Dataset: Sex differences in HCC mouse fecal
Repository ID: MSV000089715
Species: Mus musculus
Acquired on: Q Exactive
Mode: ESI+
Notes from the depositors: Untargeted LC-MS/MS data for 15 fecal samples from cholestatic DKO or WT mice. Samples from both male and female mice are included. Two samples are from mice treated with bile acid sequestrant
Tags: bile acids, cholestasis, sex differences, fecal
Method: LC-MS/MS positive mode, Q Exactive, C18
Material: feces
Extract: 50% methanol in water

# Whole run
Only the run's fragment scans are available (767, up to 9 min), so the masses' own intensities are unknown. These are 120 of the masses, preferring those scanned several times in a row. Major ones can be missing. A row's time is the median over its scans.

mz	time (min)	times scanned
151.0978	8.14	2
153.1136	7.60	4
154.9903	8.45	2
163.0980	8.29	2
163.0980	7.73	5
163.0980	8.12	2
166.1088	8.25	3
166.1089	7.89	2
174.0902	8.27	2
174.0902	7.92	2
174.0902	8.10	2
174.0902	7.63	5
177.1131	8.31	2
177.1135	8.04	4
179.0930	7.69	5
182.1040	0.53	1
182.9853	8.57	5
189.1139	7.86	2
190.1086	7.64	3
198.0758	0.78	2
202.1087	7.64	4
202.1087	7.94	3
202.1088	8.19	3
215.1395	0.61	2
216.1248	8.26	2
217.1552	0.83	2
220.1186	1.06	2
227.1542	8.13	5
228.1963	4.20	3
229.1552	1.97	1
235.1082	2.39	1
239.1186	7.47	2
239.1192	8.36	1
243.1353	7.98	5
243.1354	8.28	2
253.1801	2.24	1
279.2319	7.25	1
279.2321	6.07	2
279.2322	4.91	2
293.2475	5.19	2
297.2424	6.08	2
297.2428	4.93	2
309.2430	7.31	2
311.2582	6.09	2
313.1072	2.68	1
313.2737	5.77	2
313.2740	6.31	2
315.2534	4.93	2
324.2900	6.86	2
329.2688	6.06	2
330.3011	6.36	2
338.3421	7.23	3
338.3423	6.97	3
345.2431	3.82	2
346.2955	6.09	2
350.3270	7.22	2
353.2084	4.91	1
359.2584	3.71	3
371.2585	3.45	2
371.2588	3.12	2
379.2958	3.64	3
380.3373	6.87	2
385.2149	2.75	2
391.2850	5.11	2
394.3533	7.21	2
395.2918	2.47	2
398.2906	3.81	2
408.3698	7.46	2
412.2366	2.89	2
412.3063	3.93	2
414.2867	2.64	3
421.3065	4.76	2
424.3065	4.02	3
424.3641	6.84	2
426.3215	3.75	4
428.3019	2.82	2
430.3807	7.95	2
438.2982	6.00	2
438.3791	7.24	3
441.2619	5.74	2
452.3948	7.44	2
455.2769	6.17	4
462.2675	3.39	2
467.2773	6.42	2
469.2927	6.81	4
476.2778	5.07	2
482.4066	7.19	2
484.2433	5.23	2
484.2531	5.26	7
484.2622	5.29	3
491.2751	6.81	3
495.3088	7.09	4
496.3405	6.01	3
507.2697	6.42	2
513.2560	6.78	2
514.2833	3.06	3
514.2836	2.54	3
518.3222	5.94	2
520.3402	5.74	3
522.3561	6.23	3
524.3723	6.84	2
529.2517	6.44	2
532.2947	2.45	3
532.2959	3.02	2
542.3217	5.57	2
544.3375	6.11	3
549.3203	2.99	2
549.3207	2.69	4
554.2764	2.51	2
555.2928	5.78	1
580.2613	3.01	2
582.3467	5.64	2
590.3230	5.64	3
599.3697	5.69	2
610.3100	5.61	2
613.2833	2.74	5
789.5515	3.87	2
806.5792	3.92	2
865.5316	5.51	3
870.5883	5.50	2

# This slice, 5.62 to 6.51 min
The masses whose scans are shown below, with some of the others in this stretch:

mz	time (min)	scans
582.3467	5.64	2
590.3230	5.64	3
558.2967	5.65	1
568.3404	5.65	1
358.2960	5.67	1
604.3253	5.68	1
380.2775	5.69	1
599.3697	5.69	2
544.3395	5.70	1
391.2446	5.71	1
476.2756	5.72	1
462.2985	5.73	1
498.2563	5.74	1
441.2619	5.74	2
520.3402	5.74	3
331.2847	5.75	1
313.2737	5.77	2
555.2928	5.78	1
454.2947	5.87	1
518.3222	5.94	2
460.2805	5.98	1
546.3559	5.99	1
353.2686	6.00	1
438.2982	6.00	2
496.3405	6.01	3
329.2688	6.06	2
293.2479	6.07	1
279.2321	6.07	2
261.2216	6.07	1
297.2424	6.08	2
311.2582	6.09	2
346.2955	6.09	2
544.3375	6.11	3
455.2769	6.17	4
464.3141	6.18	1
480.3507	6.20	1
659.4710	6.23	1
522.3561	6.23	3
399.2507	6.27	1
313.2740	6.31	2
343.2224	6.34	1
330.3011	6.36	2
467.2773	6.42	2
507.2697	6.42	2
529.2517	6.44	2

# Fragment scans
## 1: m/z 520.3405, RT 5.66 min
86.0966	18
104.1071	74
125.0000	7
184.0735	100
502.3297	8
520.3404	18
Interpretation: [M+H]+ of LPC 18:2, C26H50NO7P (rule-based lipid annotation).
Annotated peaks: 520.3404: C26H51NO7P+ (precursor); 502.3297: C26H49NO6P+ loss of H2O; 184.0735: C5H15NO4P+; 125.0000: C2H6O4P+; 104.1071: C5H14NO+; 86.0966: C5H12N+

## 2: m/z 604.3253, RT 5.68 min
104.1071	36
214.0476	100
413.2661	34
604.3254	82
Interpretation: Likely formula C34H47NO7 ([M+Na]+, ion C34H47NNaO7+).
Annotated peaks: 604.3254: C34H47NNaO7+ (precursor); 413.2661: C24H38NaO4+ loss of C10H9NO3; 214.0476: C10H9NNaO3+; 104.1071: C5H14NO+
Ranked candidates for C34H47NO7 [M+Na]+: CC(CCC(=O)O)C1CCC2C3C(O)CC4CC(OC(=O)CC5C(=O)Nc6ccccc65)CCC4(C)C3CC(O)C12C (in silico) 0.17; not listed 0.83

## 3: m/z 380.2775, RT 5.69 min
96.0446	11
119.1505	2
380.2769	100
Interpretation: Likely formula C20H39NO4 ([M+Na]+, ion C20H39NNaO4+). This ion alone may not settle the call.
Annotated peaks: 380.2769: C20H39NNaO4+ (precursor); 96.0446: C5H6NO+

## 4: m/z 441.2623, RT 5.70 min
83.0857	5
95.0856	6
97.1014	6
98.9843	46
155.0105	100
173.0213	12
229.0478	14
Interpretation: Tentatively the lipid LPG O-14:1 (C20H41O8P, [M+H]+).
Annotated peaks: 229.0478: C6H14O7P+; 173.0213: C3H10O6P+; 155.0105: C3H8O5P+; 98.9843: H4O4P+; 97.1014: C7H13+; 95.0856: C7H11+; 83.0857: C6H11+

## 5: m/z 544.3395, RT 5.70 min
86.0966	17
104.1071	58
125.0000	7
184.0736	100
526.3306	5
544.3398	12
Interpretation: [M+H]+ of LPC 20:4, C28H50NO7P (rule-based lipid annotation).
Annotated peaks: 544.3398: C28H51NO7P+ (precursor); 526.3306: C28H49NO6P+ loss of H2O; 184.0736: C5H15NO4P+; 125.0000: C2H6O4P+; 104.1071: C5H14NO+; 86.0966: C5H12N+

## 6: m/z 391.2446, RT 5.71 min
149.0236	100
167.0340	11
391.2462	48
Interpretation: Best ion formula, uncertain: C21H36NaO5+.
Annotated peaks: 391.2462: C21H36NaO5+ (precursor); 167.0340: C8H7O4+; 149.0236: C8H5O3+

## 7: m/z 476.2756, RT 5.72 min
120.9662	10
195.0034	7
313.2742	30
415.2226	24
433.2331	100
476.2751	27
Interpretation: [M+Na]+ of LPE 16:0, C21H44NO7P; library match, given at the level the spectrum supports.
Annotated peaks: 476.2751: C21H44NNaO7P+ (precursor); 433.2331: C19H39NaO7P+ loss of C2H5N; 415.2226: C19H37NaO6P+ loss of C2H7NO; 313.2742: C19H37O3+ loss of C2H7NNaO4P; 195.0034: C3H9NaO6P+

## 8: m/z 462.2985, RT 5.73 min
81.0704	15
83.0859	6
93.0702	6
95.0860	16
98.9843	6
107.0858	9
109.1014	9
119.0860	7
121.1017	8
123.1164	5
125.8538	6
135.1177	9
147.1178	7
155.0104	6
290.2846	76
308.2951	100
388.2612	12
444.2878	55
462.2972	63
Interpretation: Likely the lipid LPE O-18:3 (C23H44NO6P, [M+H]+).
Annotated peaks: 462.2972: C23H45NO6P+ (precursor); 444.2878: C23H43NO5P+ loss of H2O; 388.2612: C20H39NO4P+ loss of C3H6O2; 308.2951: C20H38NO+ loss of C3H7O5P; 290.2846: C20H36N+ loss of C3H9O6P; 155.0104: C3H8O5P+; 147.1178: C11H15+; 135.1177: C10H15+; 123.1164: C9H15+; 121.1017: C9H13+; 119.0860: C9H11+; 109.1014: C8H13+; 107.0858: C8H11+; 98.9843: H4O4P+; 95.0860: C7H11+; 93.0702: C7H9+; 83.0859: C6H11+; 81.0704: C6H9+

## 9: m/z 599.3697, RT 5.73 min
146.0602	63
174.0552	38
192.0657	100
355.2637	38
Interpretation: Appears at about the same time as scan 2, and the two masses fit one molecule, C34H47NO7, as [M+Na]+ there and [M+NH4]+ here. So this ion is probably C34H51N2O7+.
Annotated peaks: 355.2637: C24H35O2+; 192.0657: C10H10NO3+; 174.0552: C10H8NO2+; 146.0602: C9H8NO+
Ranked candidates for C34H47NO7 [M+NH4]+: CC(CCC(=O)O)C1CCC2C3C(O)CC4CC(OC(=O)CC5C(=O)Nc6ccccc65)CCC4(C)C3CC(O)C12C (in silico) 0.15; not listed 0.85

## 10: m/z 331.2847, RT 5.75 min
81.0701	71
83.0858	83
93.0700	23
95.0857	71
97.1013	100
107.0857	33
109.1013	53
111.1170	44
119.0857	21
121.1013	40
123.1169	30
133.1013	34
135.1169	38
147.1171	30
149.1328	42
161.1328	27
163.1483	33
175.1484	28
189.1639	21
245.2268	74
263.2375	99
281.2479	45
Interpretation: Likely formula C19H38O4 ([M+H]+, ion C19H39O4+).
Annotated peaks: 281.2479: C18H33O2+; 263.2375: C18H31O+; 245.2268: C18H29+; 175.1484: C13H19+; 163.1483: C12H19+; 161.1328: C12H17+; 149.1328: C11H17+; 147.1171: C11H15+; 135.1169: C10H15+; 133.1013: C10H13+; 123.1169: C9H15+; 121.1013: C9H13+; 119.0857: C9H11+; 111.1170: C8H15+; 109.1013: C8H13+; 107.0857: C8H11+; 97.1013: C7H13+; 95.0857: C7H11+; 93.0700: C7H9+; 83.0858: C6H11+; 81.0701: C6H9+
Ranked candidates for C19H38O4 [M+H]+: methyl 10,18-dihydroxyoctadecanoate, COC(=O)CCCCCCCCC(O)CCCCCCCCO 0.17; methyl 9,18-dihydroxyoctadecanoate, COC(=O)CCCCCCCC(O)CCCCCCCCCO 0.16; methyl 9,10-dihydroxyoctadecanoate, CCCCCCCCC(O)C(O)CCCCCCCC(=O)OC 0.06; not listed 0.61

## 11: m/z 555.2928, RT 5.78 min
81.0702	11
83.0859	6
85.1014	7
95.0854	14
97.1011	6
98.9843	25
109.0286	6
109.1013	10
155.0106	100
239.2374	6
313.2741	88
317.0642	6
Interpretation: Likely the lipid LPI 16:0 (C25H49O12P, [M+H-H2O]+).
Annotated peaks: 317.0642: C9H18O10P+; 313.2741: C19H37O3+; 239.2374: C16H31O+; 155.0106: C3H8O5P+; 109.1013: C8H13+; 109.0286: C6H5O2+; 98.9843: H4O4P+; 97.1011: C7H13+; 95.0854: C7H11+; 85.1014: C6H13+; 83.0859: C6H11+; 81.0702: C6H9+

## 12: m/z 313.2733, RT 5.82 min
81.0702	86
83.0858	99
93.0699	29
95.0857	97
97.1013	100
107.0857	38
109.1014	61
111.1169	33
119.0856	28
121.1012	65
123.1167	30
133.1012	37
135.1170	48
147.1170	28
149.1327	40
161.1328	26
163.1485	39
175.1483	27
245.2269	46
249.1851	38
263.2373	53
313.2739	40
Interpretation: Elutes with scan 10, and together they fit one molecule, C19H38O4, as [M+H]+ there and [M+H-H2O]+ here. That would make the ion C19H37O3+.
Annotated peaks: 313.2739: C19H37O3+ (precursor); 263.2373: C18H31O+; 245.2269: C18H29+; 163.1485: C12H19+; 161.1328: C12H17+; 149.1327: C11H17+; 147.1170: C11H15+; 135.1170: C10H15+; 133.1012: C10H13+; 123.1167: C9H15+ loss of C10H22O3; 121.1012: C9H13+; 119.0856: C9H11+; 111.1169: C8H15+; 109.1014: C8H13+; 107.0857: C8H11+; 97.1013: C7H13+; 95.0857: C7H11+; 93.0699: C7H9+; 83.0858: C6H11+; 81.0702: C6H9+
Ranked candidates for C19H36O3 [M+H]+: CCCCCCCCC1OC1CCCCCCCC(=O)OC 0.14; not listed 0.86

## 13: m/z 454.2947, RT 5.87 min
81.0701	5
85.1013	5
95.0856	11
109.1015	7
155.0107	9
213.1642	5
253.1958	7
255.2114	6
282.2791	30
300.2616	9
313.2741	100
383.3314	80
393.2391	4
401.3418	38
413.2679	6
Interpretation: Fragments are those of a lysophosphatidylethanolamine. Mass fits LPE 16:0, C21H44NO7P, as [M+H]+.
Annotated peaks: 413.2679: C19H42O7P+ loss of C2H3N; 393.2391: C19H38O6P+ loss of C2H7NO; 313.2741: C19H37O3+ loss of C2H8NO4P; 282.2791: C18H36NO+ loss of C3H9O6P; 255.2114: C19H27+; 213.1642: C16H21+; 155.0107: C3H8O5P+; 109.1015: C8H13+; 95.0856: C7H11+; 85.1013: C6H13+; 81.0701: C6H9+

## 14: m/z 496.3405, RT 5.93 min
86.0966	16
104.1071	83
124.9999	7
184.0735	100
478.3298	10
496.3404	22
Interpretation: [M+H]+ of LPC 16:0, C24H50NO7P (rule-based lipid annotation).
Annotated peaks: 496.3404: C24H51NO7P+ (precursor); 478.3298: C24H49NO6P+ loss of H2O; 184.0735: C5H15NO4P+; 124.9999: C2H6O4P+; 104.1071: C5H14NO+; 86.0966: C5H12N+

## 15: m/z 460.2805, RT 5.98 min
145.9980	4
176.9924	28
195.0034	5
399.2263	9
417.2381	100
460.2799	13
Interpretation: Tentatively the lipid LPE O-16:1 (C21H44NO6P, [M+Na]+).
Annotated peaks: 460.2799: C21H44NNaO6P+ (precursor); 417.2381: C19H39NaO6P+ loss of C2H5N; 399.2263: C19H37NaO5P+ loss of C2H7NO; 195.0034: C3H9NaO6P+; 176.9924: C3H7NaO5P+; 145.9980: C2H6NNaO3P+

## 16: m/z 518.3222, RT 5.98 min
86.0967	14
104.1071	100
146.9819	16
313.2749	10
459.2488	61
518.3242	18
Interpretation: Appears at about the same time as scan 14, and the two masses fit one molecule, C24H50NO7P, as [M+H]+ there and [M+Na]+ here. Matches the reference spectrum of LPC 16:0: C24H50NO7P, ion [M+Na]+.
Annotated peaks: 518.3242: C24H50NNaO7P+ (precursor); 459.2488: C21H41NaO7P+ loss of C3H9N; 313.2749: C19H37O3+; 146.9819: C2H5NaO4P+; 104.1071: C5H14NO+; 86.0967: C5H12N+

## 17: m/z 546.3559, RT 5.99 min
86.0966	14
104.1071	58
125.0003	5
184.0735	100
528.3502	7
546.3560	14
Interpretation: Level 3: LPC 20:3 | C28H52NO7P | [M+H]+.
Annotated peaks: 546.3560: C28H53NO7P+ (precursor); 184.0735: C5H15NO4P+; 125.0003: C2H6O4P+; 104.1071: C5H14NO+; 86.0966: C5H12N+

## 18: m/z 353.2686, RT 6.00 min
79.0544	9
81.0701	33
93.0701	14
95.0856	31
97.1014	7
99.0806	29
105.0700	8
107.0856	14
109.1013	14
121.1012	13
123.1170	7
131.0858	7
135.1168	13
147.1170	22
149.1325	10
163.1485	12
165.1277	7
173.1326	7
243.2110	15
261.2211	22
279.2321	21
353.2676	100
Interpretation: Likely formula C21H38O5 ([M+H-H2O]+, ion C21H37O4+).
Annotated peaks: 353.2676: C21H37O4+ (precursor); 279.2321: C18H31O2+ loss of C3H6O2; 261.2211: C18H29O+ loss of C3H8O3; 243.2110: C18H27+; 173.1326: C13H17+; 165.1277: C11H17O+ loss of C10H20O3; 163.1485: C12H19+ loss of C9H18O4; 149.1325: C11H17+; 147.1170: C11H15+; 135.1168: C10H15+; 131.0858: C10H11+; 123.1170: C9H15+; 121.1012: C9H13+; 109.1013: C8H13+; 107.0856: C8H11+; 105.0700: C8H9+; 99.0806: C6H11O+; 97.1014: C7H13+; 95.0856: C7H11+; 93.0701: C7H9+; 81.0701: C6H9+; 79.0544: C6H7+

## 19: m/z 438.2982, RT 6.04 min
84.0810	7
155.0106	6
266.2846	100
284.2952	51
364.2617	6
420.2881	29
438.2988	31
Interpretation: Comes out with scan 15, and the two masses fit one molecule, C21H44NO6P, as [M+Na]+ there and [M+H]+ here. C21H44NO6P, seen as [M+H]+: LPE O-16:1.
Annotated peaks: 438.2988: C21H45NO6P+ (precursor); 420.2881: C21H43NO5P+ loss of H2O; 364.2617: C18H39NO4P+ loss of C3H6O2; 284.2952: C18H38NO+ loss of C3H7O5P; 266.2846: C18H36N+ loss of C3H9O6P; 155.0106: C3H8O5P+; 84.0810: C5H10N+

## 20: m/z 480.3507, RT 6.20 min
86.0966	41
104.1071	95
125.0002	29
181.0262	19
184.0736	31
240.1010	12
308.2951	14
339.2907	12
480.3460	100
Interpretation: By mass alone: 104.1071 C5H14NO+, 86.0966 C5H12N+. Possible markers: 104.1071 (choline). Formula: undetermined. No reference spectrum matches.

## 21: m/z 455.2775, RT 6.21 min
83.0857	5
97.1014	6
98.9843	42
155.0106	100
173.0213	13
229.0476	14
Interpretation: Tentatively the lipid LPG O-15:1 (C21H43O8P, [M+H]+).
Annotated peaks: 229.0476: C6H14O7P+; 173.0213: C3H10O6P+; 155.0106: C3H8O5P+; 98.9843: H4O4P+; 97.1014: C7H13+; 83.0857: C6H11+

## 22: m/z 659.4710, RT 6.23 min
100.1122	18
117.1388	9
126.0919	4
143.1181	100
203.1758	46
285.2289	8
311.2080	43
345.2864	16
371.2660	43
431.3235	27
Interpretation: Likely formula C32H62N6O8 ([M+H]+, ion C32H63N6O8+). Likely class: Organic carbonic acids and derivatives.
Annotated peaks: 431.3235: C21H43N4O5+; 371.2660: C18H35N4O4+; 345.2864: C17H37N4O3+; 285.2289: C14H29N4O2+; 203.1758: C10H23N2O2+; 143.1181: C7H15N2O+; 126.0919: C7H12NO+; 117.1388: C6H17N2+; 100.1122: C6H14N+
Ranked candidates for C32H62N6O8 [M+H]+: CC(C)OC(=O)NCCCCCCNC(=O)N(CCCCCCNC(=O)OC(C)C)C(=O)NCCCCCCNC(=O)OC(C)C (in silico) 0.21; not listed 0.79

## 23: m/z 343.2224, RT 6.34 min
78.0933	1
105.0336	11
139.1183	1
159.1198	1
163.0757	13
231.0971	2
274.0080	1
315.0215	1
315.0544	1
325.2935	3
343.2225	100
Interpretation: Tentative formulas, best first: C17H31N2O5+, score 0.26. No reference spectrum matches.

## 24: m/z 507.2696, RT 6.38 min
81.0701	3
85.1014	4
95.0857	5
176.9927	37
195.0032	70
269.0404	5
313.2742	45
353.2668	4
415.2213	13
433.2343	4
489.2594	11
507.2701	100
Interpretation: [M+Na]+ of LPG 16:0, C22H45O9P.
Annotated peaks: 507.2701: C22H45NaO9P+ (precursor); 489.2594: C22H43NaO8P+ loss of H2O; 415.2213: C19H37NaO6P+ loss of C3H8O3; 353.2668: C19H38NaO4+ loss of C3H7O5P; 313.2742: C19H37O3+ loss of C3H8NaO6P; 269.0404: C6H15NaO8P+; 195.0032: C3H9NaO6P+; 176.9927: C3H7NaO5P+; 95.0857: C7H11+; 85.1014: C6H13+; 81.0701: C6H9+

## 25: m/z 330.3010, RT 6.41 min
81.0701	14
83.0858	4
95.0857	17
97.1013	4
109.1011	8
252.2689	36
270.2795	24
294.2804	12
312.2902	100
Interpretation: Tentatively the lipid Cer 19:0;O2 (C19H39NO3, [M+H]+).
Annotated peaks: 312.2902: C19H38NO2+ loss of H2O; 294.2804: C19H36NO+ loss of 2 H2O; 270.2795: C17H36NO+ loss of C2H4O2; 252.2689: C17H34N+ loss of C2H6O3; 109.1011: C8H13+; 97.1013: C7H13+; 95.0857: C7H11+; 83.0858: C6H11+; 81.0701: C6H9+

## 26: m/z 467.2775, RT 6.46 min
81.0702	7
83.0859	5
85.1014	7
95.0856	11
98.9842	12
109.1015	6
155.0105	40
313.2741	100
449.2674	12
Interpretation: Best ion formula, uncertain: C22H44O8P+.
Annotated peaks: 449.2674: C22H42O7P+ loss of H2O; 313.2741: C19H37O3+ loss of C3H7O5P; 155.0105: C3H8O5P+; 109.1015: C8H13+; 98.9842: H4O4P+; 95.0856: C7H11+; 85.1014: C6H13+; 83.0859: C6H11+; 81.0702: C6H9+

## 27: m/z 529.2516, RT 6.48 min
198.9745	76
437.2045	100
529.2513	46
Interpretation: Elutes with scan 24, and the two masses fit one molecule, C22H45O9P, as [M+Na]+ there and [M+2Na-H]+ here. Without that clue: Tentative formulas, best first: C23H37N4O10+, score 0.13; C26H38N2NaO8+, score 0.11. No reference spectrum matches.

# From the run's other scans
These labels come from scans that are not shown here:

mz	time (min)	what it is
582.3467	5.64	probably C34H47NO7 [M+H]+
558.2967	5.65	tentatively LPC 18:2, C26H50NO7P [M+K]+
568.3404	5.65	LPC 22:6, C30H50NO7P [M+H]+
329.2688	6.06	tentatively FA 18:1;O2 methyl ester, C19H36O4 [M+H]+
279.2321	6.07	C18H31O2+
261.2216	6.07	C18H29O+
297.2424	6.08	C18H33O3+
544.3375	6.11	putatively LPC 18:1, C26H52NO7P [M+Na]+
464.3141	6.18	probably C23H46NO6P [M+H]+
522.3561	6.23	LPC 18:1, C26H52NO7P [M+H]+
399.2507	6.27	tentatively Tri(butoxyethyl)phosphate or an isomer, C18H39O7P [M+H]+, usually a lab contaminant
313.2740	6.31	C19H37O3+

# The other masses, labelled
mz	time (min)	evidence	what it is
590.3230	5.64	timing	probably [M+Na]+ of the molecule that gives 568.3404 (LPC 22:6)
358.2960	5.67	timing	probably [M+H]+ of the molecule that gives 380.2775 (C20H39NO4)
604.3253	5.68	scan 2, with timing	probably [M+Na]+ of the molecule that gives 599.3697 (C34H47NO7)
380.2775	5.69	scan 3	probably C20H39NO4 [M+Na]+
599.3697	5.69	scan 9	probably C34H47NO7 [M+NH4]+
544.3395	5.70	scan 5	LPC 20:4, C28H50NO7P [M+H]+
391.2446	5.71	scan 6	tentatively C21H36NaO5+
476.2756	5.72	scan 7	putatively LPE 16:0, C21H44NO7P [M+Na]+
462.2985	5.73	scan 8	likely LPE O-18:3, C23H44NO6P [M+H]+
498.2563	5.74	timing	probably [M+2Na-H]+ of the molecule that gives 476.2756 (putatively LPE 16:0)
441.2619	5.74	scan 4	tentatively LPG O-14:1, C20H41O8P [M+H]+
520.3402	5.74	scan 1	LPC 18:2, C26H50NO7P [M+H]+
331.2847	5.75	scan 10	probably C19H38O4 [M+H]+
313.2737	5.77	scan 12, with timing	probably [M+H-H2O]+ of the molecule that gives 331.2847 (C19H38O4)
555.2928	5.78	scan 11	likely LPI 16:0, C25H49O12P [M+H-H2O]+
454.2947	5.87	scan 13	LPE 16:0, C21H44NO7P [M+H]+
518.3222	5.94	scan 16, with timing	probably [M+Na]+ of the molecule that gives 496.3405 (LPC 16:0)
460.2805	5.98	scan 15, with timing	probably [M+Na]+ of the molecule that gives 438.2982 (putatively LPE O-16:1)
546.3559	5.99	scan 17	LPC 20:3, C28H52NO7P [M+H]+
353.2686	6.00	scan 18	probably C21H38O5 [M+H-H2O]+
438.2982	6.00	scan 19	putatively LPE O-16:1, C21H44NO6P [M+H]+
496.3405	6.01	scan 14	LPC 16:0, C24H50NO7P [M+H]+
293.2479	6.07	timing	probably [M+H-2H2O]+ of the molecule that gives 329.2688 (tentatively FA 18:1;O2 methyl ester)
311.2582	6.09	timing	probably [M+H-H2O]+ of the molecule that gives 329.2688 (tentatively FA 18:1;O2 methyl ester)
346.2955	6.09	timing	probably [M+NH4]+ of the molecule that gives 329.2688 (tentatively FA 18:1;O2 methyl ester)
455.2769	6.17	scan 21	tentatively LPG O-15:1, C21H43O8P [M+H]+
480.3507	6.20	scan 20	unassigned
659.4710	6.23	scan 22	probably C32H62N6O8 [M+H]+
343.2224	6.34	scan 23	unassigned
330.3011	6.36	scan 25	tentatively Cer 19:0;O2, C19H39NO3 [M+H]+
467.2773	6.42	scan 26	tentatively C22H44O8P+
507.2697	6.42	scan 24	LPG 16:0, C22H45O9P [M+Na]+
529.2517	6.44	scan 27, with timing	probably [M+2Na-H]+ of the molecule that gives 507.2697 (LPG 16:0)

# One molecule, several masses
- At 5.65 min, 2 masses probably come from one molecule, LPC 22:6 (C30H50NO7P): 568.3404 [M+H]+ and 590.3230 [M+Na]+.
- At 5.69 min, 2 masses probably come from one molecule, C20H39NO4: 380.2775 [M+Na]+ and 358.2960 [M+H]+.
- At 5.69 min, 2 masses probably come from one molecule, C34H47NO7: 599.3697 [M+NH4]+ and 604.3253 [M+Na]+.
- At 5.72 min, 2 masses probably come from one molecule, putatively LPE 16:0 (C21H44NO7P): 476.2756 [M+Na]+ and 498.2563 [M+2Na-H]+.
- At 5.75 min, 2 masses probably come from one molecule, C19H38O4: 331.2847 [M+H]+ and 313.2737 [M+H-H2O]+.
- At 6.00 min, 2 masses probably come from one molecule, putatively LPE O-16:1 (C21H44NO6P): 438.2982 [M+H]+ and 460.2805 [M+Na]+.
- At 6.01 min, 2 masses probably come from one molecule, LPC 16:0 (C24H50NO7P): 496.3405 [M+H]+ and 518.3222 [M+Na]+.
- At 6.06 min, 4 masses probably come from one molecule, tentatively FA 18:1;O2 methyl ester (C19H36O4): 329.2688 [M+H]+, 346.2955 [M+NH4]+, 311.2582 [M+H-H2O]+ and 293.2479 [M+H-2H2O]+.
- At 6.42 min, 2 masses probably come from one molecule, LPG 16:0 (C22H45O9P): 507.2697 [M+Na]+ and 529.2517 [M+2Na-H]+.